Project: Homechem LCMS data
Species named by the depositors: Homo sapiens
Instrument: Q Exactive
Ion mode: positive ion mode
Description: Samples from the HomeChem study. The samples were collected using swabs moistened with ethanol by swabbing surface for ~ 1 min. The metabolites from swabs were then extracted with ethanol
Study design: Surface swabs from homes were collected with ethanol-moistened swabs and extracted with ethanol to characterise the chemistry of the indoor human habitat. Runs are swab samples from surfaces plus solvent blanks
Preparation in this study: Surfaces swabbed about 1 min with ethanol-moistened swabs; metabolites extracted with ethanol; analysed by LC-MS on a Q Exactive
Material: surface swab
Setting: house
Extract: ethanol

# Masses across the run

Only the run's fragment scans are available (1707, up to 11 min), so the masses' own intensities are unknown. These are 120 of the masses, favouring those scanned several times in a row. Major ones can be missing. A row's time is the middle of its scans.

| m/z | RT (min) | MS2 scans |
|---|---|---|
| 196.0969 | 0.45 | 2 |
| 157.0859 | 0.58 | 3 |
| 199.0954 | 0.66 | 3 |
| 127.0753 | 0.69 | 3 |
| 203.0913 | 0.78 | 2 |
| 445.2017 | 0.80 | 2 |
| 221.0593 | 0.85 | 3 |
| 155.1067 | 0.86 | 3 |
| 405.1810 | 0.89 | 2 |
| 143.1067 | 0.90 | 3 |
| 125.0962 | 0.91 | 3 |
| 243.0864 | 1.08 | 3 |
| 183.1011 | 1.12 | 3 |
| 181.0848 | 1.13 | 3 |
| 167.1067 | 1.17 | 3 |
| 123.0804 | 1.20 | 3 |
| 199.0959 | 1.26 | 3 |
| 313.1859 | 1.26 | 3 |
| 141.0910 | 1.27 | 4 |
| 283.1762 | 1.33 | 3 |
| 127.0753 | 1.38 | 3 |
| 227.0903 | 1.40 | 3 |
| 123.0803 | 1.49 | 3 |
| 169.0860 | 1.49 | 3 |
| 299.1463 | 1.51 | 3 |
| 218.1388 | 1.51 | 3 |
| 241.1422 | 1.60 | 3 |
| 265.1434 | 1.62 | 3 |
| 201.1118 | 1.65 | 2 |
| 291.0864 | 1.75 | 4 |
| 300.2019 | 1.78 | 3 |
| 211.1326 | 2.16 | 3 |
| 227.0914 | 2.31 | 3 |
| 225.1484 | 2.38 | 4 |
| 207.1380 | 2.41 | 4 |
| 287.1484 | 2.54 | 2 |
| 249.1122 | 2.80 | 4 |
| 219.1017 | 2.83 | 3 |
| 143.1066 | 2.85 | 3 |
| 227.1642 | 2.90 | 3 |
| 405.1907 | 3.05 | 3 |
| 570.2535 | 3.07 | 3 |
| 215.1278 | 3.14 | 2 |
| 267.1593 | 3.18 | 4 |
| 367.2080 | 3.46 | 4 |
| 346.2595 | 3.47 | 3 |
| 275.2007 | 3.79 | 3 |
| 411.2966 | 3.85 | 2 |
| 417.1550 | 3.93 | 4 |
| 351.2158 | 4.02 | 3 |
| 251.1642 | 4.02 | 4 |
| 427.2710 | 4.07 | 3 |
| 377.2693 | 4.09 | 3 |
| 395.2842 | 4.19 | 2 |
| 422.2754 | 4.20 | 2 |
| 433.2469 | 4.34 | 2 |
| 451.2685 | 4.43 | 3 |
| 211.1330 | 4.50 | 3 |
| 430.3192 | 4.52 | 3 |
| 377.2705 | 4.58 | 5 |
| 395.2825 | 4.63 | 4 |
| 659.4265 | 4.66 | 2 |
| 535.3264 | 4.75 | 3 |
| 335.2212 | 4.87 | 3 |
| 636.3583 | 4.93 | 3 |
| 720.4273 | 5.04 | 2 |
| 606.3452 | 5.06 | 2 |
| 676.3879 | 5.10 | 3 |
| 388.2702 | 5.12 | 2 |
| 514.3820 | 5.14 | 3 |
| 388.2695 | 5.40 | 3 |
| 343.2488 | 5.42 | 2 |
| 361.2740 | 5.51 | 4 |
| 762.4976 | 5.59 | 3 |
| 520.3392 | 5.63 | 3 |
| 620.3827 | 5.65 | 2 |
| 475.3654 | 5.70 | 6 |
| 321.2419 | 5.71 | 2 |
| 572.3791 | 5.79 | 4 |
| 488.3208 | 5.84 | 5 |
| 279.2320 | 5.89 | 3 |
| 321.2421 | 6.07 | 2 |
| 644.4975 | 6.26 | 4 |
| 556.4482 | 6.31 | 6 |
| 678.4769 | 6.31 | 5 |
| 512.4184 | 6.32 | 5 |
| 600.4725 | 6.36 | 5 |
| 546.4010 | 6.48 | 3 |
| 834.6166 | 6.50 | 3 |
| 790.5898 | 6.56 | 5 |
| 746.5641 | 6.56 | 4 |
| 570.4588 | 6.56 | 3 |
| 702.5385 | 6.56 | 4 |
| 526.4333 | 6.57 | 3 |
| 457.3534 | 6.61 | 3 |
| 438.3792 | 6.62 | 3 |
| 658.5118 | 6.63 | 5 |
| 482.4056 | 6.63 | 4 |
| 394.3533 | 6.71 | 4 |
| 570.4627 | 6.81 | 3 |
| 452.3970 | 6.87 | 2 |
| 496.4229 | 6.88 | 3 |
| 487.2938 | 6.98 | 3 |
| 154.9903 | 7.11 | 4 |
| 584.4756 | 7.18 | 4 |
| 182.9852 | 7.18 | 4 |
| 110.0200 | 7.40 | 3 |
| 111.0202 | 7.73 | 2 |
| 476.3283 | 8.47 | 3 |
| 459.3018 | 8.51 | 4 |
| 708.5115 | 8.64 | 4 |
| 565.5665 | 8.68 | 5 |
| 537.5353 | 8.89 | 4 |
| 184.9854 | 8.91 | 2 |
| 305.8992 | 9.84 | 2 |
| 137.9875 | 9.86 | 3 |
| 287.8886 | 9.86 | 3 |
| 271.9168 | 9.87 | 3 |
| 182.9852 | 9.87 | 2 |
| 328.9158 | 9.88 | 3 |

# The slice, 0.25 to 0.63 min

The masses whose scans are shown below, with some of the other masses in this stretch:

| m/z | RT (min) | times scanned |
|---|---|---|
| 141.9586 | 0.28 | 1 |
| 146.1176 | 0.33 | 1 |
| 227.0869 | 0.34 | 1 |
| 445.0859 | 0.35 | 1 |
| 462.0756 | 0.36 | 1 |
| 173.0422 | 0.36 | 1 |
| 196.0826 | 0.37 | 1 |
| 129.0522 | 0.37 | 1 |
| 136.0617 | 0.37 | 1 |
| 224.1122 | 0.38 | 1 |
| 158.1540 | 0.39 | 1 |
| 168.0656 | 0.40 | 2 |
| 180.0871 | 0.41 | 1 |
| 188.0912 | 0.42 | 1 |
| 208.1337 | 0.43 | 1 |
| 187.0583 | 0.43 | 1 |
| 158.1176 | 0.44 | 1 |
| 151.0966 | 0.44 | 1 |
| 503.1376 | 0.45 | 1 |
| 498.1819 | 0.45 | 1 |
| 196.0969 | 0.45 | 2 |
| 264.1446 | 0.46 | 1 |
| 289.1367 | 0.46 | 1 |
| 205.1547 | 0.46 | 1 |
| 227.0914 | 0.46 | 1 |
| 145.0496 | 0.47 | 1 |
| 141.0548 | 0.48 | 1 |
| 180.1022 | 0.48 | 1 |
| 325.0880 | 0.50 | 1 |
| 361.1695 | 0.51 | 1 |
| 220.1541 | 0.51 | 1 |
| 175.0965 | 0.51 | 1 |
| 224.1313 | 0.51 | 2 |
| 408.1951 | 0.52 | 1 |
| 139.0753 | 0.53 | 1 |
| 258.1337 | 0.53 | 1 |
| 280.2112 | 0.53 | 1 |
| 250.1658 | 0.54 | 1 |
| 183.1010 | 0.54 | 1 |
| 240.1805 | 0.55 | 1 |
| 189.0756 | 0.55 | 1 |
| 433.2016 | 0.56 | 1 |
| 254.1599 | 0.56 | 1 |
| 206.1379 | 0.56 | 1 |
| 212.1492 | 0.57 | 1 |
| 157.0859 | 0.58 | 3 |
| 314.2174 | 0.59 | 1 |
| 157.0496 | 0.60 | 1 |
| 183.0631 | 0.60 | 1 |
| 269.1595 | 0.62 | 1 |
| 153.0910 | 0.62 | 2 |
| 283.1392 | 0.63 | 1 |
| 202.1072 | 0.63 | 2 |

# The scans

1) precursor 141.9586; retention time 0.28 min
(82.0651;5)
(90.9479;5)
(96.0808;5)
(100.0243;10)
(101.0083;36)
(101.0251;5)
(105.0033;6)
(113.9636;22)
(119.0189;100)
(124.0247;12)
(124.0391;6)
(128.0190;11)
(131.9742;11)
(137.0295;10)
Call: Reads as inorganic or metal-containing ion. A better scan would help confirm this.

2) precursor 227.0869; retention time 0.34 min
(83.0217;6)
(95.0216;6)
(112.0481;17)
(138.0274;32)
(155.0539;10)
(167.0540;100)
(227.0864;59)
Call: Reads as siloxane background ion.

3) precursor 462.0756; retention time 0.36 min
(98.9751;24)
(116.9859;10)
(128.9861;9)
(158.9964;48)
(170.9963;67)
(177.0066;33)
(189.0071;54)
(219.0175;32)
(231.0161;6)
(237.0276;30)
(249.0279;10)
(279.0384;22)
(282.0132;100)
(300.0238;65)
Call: Neutral losses: C6H10O5 to 300.0238, C6H12O6 to 282.0132.

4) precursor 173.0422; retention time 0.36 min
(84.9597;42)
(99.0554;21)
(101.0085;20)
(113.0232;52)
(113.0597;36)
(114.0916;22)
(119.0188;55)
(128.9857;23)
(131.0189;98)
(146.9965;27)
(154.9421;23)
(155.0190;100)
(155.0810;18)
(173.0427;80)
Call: Fragments with one fitting formula: 99.0554 C4H7N2O+.

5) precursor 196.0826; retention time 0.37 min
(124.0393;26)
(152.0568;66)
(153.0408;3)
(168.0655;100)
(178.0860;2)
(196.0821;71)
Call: The ion is C7H10N5O2+. A better scan would help confirm this.

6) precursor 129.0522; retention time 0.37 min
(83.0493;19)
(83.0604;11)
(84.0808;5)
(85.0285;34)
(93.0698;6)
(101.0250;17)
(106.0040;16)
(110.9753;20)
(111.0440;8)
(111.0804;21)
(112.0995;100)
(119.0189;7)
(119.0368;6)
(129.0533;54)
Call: Fragments with one fitting formula: 85.0285 C4H5O2+, 83.0604 C4H7N2+.

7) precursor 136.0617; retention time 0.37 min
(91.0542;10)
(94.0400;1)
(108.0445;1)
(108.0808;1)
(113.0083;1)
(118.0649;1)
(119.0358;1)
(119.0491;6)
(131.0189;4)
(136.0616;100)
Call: The ion is C5H6N5+.

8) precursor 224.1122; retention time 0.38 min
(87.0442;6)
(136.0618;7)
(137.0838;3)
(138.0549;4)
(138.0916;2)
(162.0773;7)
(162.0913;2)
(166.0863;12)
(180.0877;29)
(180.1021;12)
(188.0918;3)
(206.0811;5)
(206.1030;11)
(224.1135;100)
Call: Tentative composition C8H18NO6+. A better scan would help confirm this.

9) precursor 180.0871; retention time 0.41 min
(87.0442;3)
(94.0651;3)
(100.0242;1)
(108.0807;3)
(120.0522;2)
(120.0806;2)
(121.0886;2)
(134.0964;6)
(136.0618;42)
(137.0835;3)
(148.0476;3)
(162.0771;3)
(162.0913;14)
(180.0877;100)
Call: Tentative composition C7H10N5O+.
Structure candidates for C7H9N5O [M+H]+, most likely first: 2-(6-aminopurin-9-yl)ethanol, Nc1ncnc2c1ncn2CCO, p=0.29; 2-(6-imino-7H-purin-1-yl)ethanol, N=c1c2[nH]cnc2ncn1CCO, p=0.11; none of these, p=0.60
Annotated peaks: 180.0877 precursor; 162.0771 C7H8N5+; 136.0618 C5H6N5+

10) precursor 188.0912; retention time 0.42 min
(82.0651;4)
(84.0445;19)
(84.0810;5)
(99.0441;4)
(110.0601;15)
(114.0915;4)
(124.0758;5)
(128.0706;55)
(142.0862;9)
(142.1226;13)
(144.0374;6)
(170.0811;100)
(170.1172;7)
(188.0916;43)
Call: Tentative composition C8H14NO4+.
Annotated peaks: 188.0916 precursor; 170.0811 C8H12NO3+; 142.0862 C7H12NO2+; 128.0706 C6H10NO2+; 124.0758 C7H10NO+; 114.0915 C6H12NO+; 110.0601 C6H8NO+; 99.0441 C5H7O2+; 84.0810 C5H10N+; 84.0445 C4H6NO+

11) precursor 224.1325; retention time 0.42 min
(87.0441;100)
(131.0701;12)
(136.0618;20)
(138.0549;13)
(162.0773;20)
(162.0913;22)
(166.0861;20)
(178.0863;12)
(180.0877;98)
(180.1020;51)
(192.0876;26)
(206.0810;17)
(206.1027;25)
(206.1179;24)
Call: Unassigned.

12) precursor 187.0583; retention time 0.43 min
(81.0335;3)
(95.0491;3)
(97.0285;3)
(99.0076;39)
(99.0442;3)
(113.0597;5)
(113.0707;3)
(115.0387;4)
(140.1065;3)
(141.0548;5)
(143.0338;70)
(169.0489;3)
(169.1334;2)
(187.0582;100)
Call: Fragments with one fitting formula: 141.0548 C7H9O3+, 115.0387 C5H7O3+, 113.0597 C6H9O2+, 99.0076 C4H3O3+. Tentative formulas, best first: C6H12NaO5+, score 0.19.

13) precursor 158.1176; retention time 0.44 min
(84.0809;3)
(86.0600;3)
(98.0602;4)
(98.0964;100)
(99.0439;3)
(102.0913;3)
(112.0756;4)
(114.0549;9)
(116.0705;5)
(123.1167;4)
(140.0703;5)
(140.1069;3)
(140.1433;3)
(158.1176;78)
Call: Level 3: related to the [M+H]+ ion of a known compound, CCNC(CCCC(=O)O)C(=O)O, with -O2 (-31.9898 Da). Formula C8H15NO2, [M+H]+. The scaffold is a hypothesis.
Annotated peaks: 158.1176 precursor; 116.0705 C5H10NO2+; 112.0756 C6H10NO+; 102.0913 C5H12NO+; 99.0439 C5H7O2+; 98.0964 C6H12N+; 84.0809 C5H10N+

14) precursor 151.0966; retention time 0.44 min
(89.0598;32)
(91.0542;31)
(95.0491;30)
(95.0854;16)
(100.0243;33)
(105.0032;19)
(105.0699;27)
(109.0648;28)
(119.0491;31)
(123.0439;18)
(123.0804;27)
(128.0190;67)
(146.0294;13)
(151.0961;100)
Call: Tentative composition C6H15O4+.

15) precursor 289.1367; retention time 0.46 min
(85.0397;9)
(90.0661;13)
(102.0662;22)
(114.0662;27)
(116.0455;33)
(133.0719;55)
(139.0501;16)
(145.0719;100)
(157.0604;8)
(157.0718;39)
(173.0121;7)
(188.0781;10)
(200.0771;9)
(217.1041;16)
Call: The ion is C8H17N8O4+.
Annotated peaks: 217.1041 C6H13N6O3+; 200.0771 C6H10N5O3+; 188.0781 C5H10N5O3+; 157.0718 C5H9N4O2+; 145.0719 C4H9N4O2+; 116.0455 C3H6N3O2+; 114.0662 C4H8N3O+; 102.0662 C3H8N3O+; 85.0397 C3H5N2O+

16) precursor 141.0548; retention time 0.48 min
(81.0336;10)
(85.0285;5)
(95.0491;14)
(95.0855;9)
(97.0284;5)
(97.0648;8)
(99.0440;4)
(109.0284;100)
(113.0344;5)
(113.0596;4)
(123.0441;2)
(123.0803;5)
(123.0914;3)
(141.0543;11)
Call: The ion is C7H9O3+.
Annotated peaks: 141.0543 precursor; 113.0596 C6H9O2+; 109.0284 C6H5O2+; 97.0648 C6H9O+; 97.0284 C5H5O2+; 95.0491 C6H7O+; 85.0285 C4H5O2+; 81.0336 C5H5O+

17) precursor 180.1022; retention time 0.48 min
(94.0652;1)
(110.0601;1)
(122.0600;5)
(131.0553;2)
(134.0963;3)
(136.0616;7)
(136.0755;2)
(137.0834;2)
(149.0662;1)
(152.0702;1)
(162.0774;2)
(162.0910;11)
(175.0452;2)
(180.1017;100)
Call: C10H14NO2+; most likely C10H13NO2 as [M+H]+. No structure assigned.
Annotated peaks: 180.1017 precursor; 162.0910 C10H12NO+; 152.0702 C8H10NO2+; 137.0834 C8H11NO+•; 136.0755 C8H10NO+; 134.0963 C9H12N+; 122.0600 C7H8NO+; 110.0601 C6H8NO+; 94.0652 C6H8N+

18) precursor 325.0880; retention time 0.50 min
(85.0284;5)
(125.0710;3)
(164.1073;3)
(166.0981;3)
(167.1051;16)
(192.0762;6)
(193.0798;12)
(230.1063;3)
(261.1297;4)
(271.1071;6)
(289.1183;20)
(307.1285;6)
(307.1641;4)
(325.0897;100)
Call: Tentative composition C13H18NaO8+.

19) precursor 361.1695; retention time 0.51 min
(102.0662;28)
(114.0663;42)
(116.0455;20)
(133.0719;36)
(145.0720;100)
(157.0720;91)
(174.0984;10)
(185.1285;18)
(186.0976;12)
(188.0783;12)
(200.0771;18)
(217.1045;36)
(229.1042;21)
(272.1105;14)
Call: Fragments with one fitting formula: 114.0663 C4H8N3O+, 102.0662 C3H8N3O+. Tentative formulas, best first: C18H25N4O2S+, score 0.14.

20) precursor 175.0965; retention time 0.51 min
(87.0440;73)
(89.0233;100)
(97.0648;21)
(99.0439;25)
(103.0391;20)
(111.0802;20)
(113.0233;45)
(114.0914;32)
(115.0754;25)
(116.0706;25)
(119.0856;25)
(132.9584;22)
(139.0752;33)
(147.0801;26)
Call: Neutral losses: 2 H2O to 139.0752, C2H4O2 to 115.0754, CH2O2 + H2O to 111.0802. Fragments with one fitting formula: 116.0706 C5H10NO2+, 115.0754 C6H11O2+, 114.0914 C6H12NO+, 111.0802 C7H11O+, 103.0391 C4H7O3+, 99.0439 C5H7O2+, 97.0648 C6H9O+, 89.0233 C3H5O3+, 87.0440 C4H7O2+.

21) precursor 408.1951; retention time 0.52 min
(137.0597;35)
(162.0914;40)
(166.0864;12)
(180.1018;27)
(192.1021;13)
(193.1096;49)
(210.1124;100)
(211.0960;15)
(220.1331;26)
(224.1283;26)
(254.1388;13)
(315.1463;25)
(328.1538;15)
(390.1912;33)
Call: Tentative formulas, best first: C20H30N3O4S+, score 0.41.

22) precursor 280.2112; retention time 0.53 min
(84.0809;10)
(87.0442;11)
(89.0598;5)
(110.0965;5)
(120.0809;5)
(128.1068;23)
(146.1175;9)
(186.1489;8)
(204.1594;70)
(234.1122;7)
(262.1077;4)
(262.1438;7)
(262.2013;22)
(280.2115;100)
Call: C13H30NO5+; most likely C13H29NO5 as [M+H]+. No structure assigned.
Annotated peaks: 280.2115 precursor; 262.2013 C13H28NO4+; 204.1594 C10H22NO3+; 186.1489 C10H20NO2+; 146.1175 C7H16NO2+; 128.1068 C7H14NO+; 120.0809 C8H10N+; 110.0965 C7H12N+; 89.0598 C4H9O2+; 87.0442 C4H7O2+; 84.0809 C5H10N+

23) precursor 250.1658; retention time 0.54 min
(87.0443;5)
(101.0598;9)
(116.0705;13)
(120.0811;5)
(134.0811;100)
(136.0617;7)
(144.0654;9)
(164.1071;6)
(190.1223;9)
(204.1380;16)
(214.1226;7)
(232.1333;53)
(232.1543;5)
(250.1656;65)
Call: Tentative composition C11H24NO5+. A better scan would help confirm this.
Annotated peaks: 250.1656 precursor; 232.1543 C11H22NO4+; 164.1071 C10H14NO+; 134.0811 C5H12NO3+; 120.0811 C8H10N+; 116.0705 C5H10NO2+; 101.0598 C5H9O2+; 87.0443 C4H7O2+

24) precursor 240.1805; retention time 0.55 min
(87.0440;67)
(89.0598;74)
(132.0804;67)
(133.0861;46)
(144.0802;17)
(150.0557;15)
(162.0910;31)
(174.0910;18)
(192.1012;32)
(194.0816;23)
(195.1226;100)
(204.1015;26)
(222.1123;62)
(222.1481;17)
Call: Tentative composition C10H26NO5+.

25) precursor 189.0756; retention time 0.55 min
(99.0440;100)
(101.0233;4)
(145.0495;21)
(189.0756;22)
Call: Tentative composition C8H13O5+.
Annotated peaks: 189.0756 precursor; 145.0495 C6H9O4+; 101.0233 C4H5O3+; 99.0440 C5H7O2+

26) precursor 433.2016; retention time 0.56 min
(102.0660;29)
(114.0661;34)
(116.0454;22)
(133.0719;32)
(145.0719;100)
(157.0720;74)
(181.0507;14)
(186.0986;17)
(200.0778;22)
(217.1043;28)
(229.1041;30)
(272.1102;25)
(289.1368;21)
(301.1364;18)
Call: Fragments with one fitting formula: 114.0661 C4H8N3O+, 102.0660 C3H8N3O+. Tentative formulas, best first: C20H29N6O3S+, score 0.22.

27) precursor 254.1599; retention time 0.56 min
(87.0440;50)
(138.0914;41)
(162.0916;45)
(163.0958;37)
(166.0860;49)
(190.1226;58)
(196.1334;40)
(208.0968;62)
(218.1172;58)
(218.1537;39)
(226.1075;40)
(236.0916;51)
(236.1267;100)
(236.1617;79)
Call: Neutral losses: C3H9NO2 to 163.0958.

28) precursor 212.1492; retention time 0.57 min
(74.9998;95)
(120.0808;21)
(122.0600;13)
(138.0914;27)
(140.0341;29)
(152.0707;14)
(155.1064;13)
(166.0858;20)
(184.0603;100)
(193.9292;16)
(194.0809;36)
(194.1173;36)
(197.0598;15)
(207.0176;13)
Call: Not annotated.

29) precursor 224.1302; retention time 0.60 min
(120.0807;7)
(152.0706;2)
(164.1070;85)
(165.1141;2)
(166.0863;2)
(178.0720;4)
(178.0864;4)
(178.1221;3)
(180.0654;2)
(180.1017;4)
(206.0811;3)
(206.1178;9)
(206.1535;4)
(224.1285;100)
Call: The ion is C12H18NO3+.
Annotated peaks: 224.1285 precursor; 206.1178 C12H16NO2+; 180.1017 C10H14NO2+; 178.0864 C10H12NO2+; 164.1070 C10H14NO+; 120.0807 C8H10N+

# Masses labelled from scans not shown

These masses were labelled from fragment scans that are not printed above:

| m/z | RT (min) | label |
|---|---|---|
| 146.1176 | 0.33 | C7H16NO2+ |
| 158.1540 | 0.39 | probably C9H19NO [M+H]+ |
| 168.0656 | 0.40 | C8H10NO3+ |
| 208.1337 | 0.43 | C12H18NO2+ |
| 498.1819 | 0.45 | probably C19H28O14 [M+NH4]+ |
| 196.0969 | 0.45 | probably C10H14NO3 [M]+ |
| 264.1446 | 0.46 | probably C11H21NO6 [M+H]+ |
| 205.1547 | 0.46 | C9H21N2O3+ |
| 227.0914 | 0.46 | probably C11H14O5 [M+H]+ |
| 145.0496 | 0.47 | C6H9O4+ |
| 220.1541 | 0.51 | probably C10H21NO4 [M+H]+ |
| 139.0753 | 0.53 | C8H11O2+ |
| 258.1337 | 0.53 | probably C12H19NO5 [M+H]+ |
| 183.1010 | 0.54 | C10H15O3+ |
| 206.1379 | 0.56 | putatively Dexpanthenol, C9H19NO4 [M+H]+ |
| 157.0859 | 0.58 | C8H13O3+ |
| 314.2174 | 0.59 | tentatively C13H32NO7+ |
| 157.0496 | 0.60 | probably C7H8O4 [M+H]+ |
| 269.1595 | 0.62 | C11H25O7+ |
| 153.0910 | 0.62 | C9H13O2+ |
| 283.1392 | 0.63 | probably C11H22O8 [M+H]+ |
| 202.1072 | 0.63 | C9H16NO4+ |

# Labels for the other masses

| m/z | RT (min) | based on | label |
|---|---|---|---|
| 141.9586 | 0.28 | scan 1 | probably an inorganic or metal-containing ion |
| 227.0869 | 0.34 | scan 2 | probably a siloxane background ion |
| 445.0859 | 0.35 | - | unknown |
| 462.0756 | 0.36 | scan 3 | unknown |
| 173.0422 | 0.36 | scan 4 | unknown |
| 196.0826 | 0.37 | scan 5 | probably C7H10N5O2+ |
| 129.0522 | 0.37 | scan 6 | unknown |
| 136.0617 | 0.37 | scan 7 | probably C5H6N5+ |
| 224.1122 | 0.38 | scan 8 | tentatively C8H18NO6+ |
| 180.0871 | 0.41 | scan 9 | tentatively C7H10N5O+ |
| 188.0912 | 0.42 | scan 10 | tentatively C8H14NO4+ |
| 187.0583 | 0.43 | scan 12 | unknown |
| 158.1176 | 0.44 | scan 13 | probably C8H15NO2 [M+H]+ |
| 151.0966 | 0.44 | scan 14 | tentatively C6H15O4+ |
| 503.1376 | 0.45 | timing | probably [M+Na]+ of the molecule that gives 498.1819 (C19H28O14) |
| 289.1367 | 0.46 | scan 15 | C8H17N8O4+ |
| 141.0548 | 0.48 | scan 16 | C7H9O3+ |
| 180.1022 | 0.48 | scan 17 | probably C10H13NO2 [M+H]+ |
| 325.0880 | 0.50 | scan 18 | tentatively C13H18NaO8+ |
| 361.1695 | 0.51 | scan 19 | unknown |
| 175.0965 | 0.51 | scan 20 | unknown |
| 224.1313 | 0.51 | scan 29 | C12H18NO3+ |
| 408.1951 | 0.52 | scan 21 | unknown |
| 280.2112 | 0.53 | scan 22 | probably C13H29NO5 [M+H]+ |
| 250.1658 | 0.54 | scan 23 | tentatively C11H24NO5+ |
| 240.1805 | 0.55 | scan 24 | tentatively C10H26NO5+ |
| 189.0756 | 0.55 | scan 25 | tentatively C8H13O5+ |
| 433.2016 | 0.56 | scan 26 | unknown |
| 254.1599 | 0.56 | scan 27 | unknown |
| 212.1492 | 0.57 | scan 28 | unknown |
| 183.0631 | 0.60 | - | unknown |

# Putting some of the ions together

- At 0.45 min, 2 masses probably come from one molecule, C19H28O14: 498.1819 [M+NH4]+ and 503.1376 [M+Na]+.